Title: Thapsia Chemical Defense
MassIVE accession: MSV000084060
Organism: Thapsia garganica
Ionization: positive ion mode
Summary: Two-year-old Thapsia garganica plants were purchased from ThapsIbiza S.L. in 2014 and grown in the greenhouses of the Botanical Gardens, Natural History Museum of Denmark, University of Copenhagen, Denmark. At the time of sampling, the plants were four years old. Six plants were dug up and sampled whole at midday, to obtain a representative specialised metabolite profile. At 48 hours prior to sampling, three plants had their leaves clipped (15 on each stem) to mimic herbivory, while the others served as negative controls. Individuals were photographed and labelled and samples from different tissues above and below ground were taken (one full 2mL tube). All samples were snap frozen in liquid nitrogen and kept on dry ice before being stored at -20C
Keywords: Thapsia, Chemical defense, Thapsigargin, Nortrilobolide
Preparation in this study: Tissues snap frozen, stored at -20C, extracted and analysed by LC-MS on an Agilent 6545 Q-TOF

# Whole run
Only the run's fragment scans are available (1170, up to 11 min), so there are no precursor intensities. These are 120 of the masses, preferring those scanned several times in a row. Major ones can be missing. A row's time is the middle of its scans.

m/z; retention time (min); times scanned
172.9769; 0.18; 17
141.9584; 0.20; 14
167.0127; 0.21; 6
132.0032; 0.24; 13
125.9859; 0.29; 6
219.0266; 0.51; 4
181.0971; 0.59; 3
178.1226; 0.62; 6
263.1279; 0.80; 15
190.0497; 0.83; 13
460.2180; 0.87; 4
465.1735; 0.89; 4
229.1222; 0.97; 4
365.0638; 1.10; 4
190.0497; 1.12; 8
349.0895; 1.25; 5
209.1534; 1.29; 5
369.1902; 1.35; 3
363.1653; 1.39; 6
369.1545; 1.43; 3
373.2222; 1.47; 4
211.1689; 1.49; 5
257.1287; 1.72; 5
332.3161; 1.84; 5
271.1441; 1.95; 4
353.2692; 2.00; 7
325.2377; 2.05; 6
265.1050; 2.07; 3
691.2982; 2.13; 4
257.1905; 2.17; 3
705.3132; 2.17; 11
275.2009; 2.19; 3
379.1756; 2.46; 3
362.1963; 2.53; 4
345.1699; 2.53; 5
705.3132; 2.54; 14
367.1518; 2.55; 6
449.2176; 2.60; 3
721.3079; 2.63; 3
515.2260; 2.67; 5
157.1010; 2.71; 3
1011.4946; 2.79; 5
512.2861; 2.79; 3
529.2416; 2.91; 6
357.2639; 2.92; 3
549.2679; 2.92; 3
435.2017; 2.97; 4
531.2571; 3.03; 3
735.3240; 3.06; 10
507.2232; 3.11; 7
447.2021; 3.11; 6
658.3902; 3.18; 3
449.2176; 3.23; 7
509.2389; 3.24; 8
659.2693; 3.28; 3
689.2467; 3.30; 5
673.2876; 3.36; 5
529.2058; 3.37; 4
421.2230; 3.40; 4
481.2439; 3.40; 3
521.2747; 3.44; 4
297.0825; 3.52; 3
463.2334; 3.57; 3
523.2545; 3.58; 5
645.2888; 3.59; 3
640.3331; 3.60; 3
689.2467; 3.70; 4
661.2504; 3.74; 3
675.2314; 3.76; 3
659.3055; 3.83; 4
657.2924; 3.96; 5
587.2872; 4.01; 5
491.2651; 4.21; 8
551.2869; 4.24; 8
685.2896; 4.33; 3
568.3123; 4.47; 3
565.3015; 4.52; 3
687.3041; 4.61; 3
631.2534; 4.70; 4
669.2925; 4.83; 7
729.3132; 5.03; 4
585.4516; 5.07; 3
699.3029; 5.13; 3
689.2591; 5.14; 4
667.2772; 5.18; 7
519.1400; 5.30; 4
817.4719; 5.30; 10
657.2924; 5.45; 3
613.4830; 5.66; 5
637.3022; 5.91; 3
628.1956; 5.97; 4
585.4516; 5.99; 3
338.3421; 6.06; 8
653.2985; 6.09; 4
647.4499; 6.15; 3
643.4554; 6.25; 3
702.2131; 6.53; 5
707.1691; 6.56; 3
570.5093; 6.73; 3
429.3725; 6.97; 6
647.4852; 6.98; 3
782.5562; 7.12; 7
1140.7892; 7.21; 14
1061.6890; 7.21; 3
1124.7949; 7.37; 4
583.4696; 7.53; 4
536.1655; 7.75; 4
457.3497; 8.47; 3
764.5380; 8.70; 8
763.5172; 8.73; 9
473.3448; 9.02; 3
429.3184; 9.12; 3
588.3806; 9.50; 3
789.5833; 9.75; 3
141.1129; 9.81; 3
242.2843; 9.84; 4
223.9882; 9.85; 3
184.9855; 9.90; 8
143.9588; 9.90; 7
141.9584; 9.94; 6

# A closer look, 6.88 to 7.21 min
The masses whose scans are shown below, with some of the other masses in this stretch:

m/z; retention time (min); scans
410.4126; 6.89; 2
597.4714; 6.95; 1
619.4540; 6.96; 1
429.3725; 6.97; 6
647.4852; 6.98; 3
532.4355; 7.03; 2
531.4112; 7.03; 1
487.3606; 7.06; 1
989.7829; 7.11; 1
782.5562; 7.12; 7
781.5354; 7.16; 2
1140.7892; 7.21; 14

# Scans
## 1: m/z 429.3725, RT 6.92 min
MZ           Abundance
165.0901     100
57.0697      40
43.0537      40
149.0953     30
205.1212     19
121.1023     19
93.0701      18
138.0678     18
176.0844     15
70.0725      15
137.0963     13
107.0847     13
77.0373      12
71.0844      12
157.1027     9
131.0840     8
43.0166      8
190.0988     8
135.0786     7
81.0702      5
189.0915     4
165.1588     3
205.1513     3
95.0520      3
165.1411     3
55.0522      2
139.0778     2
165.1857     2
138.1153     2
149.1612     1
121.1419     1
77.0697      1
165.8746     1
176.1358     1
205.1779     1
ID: Likely formula C29H48O2 ([M+H]+, ion C29H49O2+).
Peak assignments:
  43.0166 C2H3O+
  43.0537 C3H7+
  57.0697 C4H9+
  71.0844 C5H11+
  77.0373 C6H5+
  81.0702 C6H9+
  93.0701 C7H9+
  107.0847 C8H11+
  131.0840 C10H11+
  137.0963 C9H13O+
  138.0678 C8H10O2+•
  149.0953 C10H13O+
  165.0901 C10H13O2+
  205.1212 C13H17O2+

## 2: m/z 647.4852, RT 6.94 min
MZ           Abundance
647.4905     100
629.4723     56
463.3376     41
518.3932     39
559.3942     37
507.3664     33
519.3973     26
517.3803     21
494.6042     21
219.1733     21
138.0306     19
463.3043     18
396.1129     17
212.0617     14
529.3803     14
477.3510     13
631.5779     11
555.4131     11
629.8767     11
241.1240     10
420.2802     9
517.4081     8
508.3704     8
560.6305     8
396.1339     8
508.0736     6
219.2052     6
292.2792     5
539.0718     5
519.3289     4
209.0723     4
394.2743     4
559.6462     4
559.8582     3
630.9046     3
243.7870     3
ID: Candidate ion formulas, none certain: C34H67N2O9+, score 0.53. Top candidate: [M+H]+ of C34H66N2O9. Assuming C34H67N2O9+: assigned product ions: 629.4723 C34H65N2O8+, 559.3942 C29H55N2O8+, 529.3803 C28H53N2O7+, 519.3973 C27H55N2O7+, 519.3289 C25H47N2O9+, 517.4081 C29H57O7+, 517.3803 C27H53N2O7+, 507.3664 C25H51N2O8+, 477.3510 C24H49N2O7+, 463.3376 C23H47N2O7+, 219.2052 C11H27N2O2+, 219.1733 C15H23O+. Losses from the precursor: H2O to 629.4723.

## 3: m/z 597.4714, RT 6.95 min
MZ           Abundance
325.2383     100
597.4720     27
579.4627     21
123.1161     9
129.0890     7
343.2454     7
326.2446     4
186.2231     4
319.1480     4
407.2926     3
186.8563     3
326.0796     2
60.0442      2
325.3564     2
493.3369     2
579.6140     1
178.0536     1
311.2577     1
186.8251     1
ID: Tentative composition C35H65O7+.
Peak assignments:
  123.1161 C9H15+
  325.2383 C19H33O4+
  343.2454 C19H35O5+
  579.4627 C35H63O6+ loss of H2O
  597.4720 C35H65O7+ precursor

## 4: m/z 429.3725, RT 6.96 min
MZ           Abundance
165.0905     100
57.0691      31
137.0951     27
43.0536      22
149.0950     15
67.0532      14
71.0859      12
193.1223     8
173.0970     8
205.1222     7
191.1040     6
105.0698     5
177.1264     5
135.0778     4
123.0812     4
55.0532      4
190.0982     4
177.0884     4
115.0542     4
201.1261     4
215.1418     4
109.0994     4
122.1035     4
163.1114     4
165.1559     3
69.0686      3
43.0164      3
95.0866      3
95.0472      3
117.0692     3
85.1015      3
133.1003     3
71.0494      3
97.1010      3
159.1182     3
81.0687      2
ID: Likely formula C29H48O2 ([M+H]+, ion C29H49O2+).
Peak assignments:
  43.0536 C3H7+
  55.0532 C4H7+
  57.0691 C4H9+
  67.0532 C5H7+
  71.0859 C5H11+
  105.0698 C8H9+
  123.0812 C8H11O+
  137.0951 C9H13O+
  149.0950 C10H13O+
  165.0905 C10H13O2+
  173.0970 C12H13O+
  177.1264 C12H17O+
  193.1223 C12H17O2+
  205.1222 C13H17O2+

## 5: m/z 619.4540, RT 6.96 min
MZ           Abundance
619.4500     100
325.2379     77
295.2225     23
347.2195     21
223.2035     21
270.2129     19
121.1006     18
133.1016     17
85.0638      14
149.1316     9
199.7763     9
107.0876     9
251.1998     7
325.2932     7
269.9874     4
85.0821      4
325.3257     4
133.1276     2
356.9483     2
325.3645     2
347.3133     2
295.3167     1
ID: Tentative composition C35H64NaO7+.
Peak assignments:
  85.0638 C5H9O+
  121.1006 C9H13+
  133.1016 C10H13+
  149.1316 C11H17+
  251.1998 C16H27O2+
  295.2225 C16H32NaO3+
  325.2379 C19H33O4+
  347.2195 C19H32NaO4+
  619.4500 C35H64NaO7+ precursor
Candidates for C35H64O7 [M+Na]+, with the chance of each:
  CCCCCCCCCCCCC(O)C1CCC(C(O)CCCCC(O)CCCCCC2CC(CC(C)=O)C(=O)O2)O1: 23%
  CCCCCCCCCCCCCCC(O)C1CCC(C(O)CCC(O)CCCCCC2CC(CC(C)=O)C(=O)O2)O1: 6%
  CCCCCCCCCCCCC(O)C1CCC(C(O)CCC(O)CCCCCCCC2CC(CC(C)=O)C(=O)O2)O1: 4%
  Isoannoreticuin, CCCCCCCCCCCCC(O)C1CCC(C(O)CCCCCC(O)CCCCC2CC(CC(C)=O)C(=O)O2)O1: 3%
  something else: 64%

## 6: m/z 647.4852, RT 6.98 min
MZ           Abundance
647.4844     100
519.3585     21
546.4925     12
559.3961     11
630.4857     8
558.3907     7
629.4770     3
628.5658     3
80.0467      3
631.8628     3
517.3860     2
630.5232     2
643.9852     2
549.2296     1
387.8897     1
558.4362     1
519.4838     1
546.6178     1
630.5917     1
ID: Tentative composition C37H68NaO7+. This ion alone may not settle the call.

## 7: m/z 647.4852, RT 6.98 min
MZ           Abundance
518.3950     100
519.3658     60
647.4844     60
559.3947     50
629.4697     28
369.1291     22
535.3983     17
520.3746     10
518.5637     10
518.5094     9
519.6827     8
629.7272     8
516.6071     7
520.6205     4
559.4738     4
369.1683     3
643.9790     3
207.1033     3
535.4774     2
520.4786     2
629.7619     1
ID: Tentative composition C37H68NaO7+. This ion alone may not settle the call.
Peak assignments:
  519.3658 C29H52NaO6+
  559.3947 C32H56NaO6+ loss of C5H12O
  559.4738 C36H63O4+
  629.4697 C37H66NaO6+ loss of H2O
  647.4844 C37H68NaO7+ precursor

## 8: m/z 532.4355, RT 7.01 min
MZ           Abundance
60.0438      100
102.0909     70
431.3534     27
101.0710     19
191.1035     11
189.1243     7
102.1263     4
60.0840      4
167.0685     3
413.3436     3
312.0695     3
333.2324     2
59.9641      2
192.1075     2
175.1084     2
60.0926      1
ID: Low-mass fragments fit 101.0710 C4H9N2O+, 60.0438 C2H6NO+.

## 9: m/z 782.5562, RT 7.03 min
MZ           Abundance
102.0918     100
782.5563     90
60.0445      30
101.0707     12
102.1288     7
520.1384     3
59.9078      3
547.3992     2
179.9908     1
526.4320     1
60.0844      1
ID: Low-mass fragments fit 102.0918 C5H12NO+, 101.0707 C4H9N2O+, 60.0445 C2H6NO+.

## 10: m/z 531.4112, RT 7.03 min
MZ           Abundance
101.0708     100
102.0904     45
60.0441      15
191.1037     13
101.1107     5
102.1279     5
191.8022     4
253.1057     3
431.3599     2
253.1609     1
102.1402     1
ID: Low-mass fragments fit 101.0708 C4H9N2O+, 60.0441 C2H6NO+.

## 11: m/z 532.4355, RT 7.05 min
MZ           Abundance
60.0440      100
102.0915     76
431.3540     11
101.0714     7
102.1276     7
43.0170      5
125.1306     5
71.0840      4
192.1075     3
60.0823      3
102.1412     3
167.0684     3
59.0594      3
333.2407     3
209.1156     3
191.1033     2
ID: Low-mass fragments fit 102.1276 C6H16N+, 101.0714 C4H9N2O+, 60.0440 C2H6NO+, 43.0170 C2H3O+.

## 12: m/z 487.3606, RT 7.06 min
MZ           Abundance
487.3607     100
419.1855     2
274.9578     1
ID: Tentative composition C25H52NaO7+. A better scan would help confirm this.

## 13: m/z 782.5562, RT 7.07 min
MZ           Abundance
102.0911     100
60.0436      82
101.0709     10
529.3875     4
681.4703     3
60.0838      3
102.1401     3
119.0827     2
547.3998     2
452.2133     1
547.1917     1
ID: Low-mass fragments fit 101.0709 C4H9N2O+, 60.0436 C2H6NO+.

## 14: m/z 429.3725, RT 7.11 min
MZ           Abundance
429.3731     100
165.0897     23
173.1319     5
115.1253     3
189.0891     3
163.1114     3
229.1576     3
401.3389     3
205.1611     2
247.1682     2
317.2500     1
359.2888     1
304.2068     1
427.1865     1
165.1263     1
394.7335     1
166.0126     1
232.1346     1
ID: Tentative composition C29H49O2+.
Peak assignments:
  163.1114 C11H15O+
  165.0897 C10H13O2+
  165.1263 C11H17O+
  173.1319 C13H17+
  229.1576 C16H21O+
  247.1682 C16H23O2+
  401.3389 C27H45O2+ loss of C2H4
  429.3731 C29H49O2+ precursor

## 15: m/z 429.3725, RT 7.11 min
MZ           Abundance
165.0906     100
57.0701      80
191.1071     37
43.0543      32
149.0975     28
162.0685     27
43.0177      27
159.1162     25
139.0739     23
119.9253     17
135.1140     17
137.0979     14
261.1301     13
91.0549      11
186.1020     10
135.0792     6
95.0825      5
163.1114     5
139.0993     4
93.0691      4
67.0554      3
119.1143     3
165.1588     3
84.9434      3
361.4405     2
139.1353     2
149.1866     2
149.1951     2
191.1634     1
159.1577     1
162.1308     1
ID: Likely formula C29H48O2 ([M+H]+, ion C29H49O2+).
Peak assignments:
  43.0177 C2H3O+
  43.0543 C3H7+
  57.0701 C4H9+
  91.0549 C7H7+
  135.0792 C9H11O+
  139.0739 C8H11O2+
  159.1162 C12H15+
  163.1114 C11H15O+
  165.0906 C10H13O2+
  191.1071 C12H15O2+
Candidates for C29H48O2 [M+H]+, with the chance of each:
  C=C(C)CCCC(C)CCCC(C)CCCC1(C)CCc2c(C)c(O)c(C)c(C)c2O1: 24%
  something else: 76%

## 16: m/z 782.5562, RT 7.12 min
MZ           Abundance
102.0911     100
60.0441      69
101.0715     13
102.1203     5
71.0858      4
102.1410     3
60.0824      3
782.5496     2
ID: Low-mass fragments fit 101.0715 C4H9N2O+, 60.0441 C2H6NO+.

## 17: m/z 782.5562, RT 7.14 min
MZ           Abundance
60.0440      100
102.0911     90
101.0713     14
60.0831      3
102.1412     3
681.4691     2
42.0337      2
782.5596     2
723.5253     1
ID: Low-mass fragments fit 101.0713 C4H9N2O+, 60.0440 C2H6NO+.

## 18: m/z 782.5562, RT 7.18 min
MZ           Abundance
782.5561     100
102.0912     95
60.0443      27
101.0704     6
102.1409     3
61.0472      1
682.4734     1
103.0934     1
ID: Low-mass fragments fit 101.0704 C4H9N2O+, 60.0443 C2H6NO+.

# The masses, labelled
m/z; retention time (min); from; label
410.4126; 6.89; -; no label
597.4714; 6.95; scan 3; tentatively C35H65O7+
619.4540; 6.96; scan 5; tentatively C35H64NaO7+
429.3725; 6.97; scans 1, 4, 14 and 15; probably C29H48O2 [M+H]+
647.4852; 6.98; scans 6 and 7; tentatively C37H68NaO7+
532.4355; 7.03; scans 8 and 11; no label
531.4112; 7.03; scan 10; no label
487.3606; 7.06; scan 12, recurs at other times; tentatively C25H52NaO7+ (perhaps background, or a peak's tail)
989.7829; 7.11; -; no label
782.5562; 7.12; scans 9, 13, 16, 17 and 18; no label
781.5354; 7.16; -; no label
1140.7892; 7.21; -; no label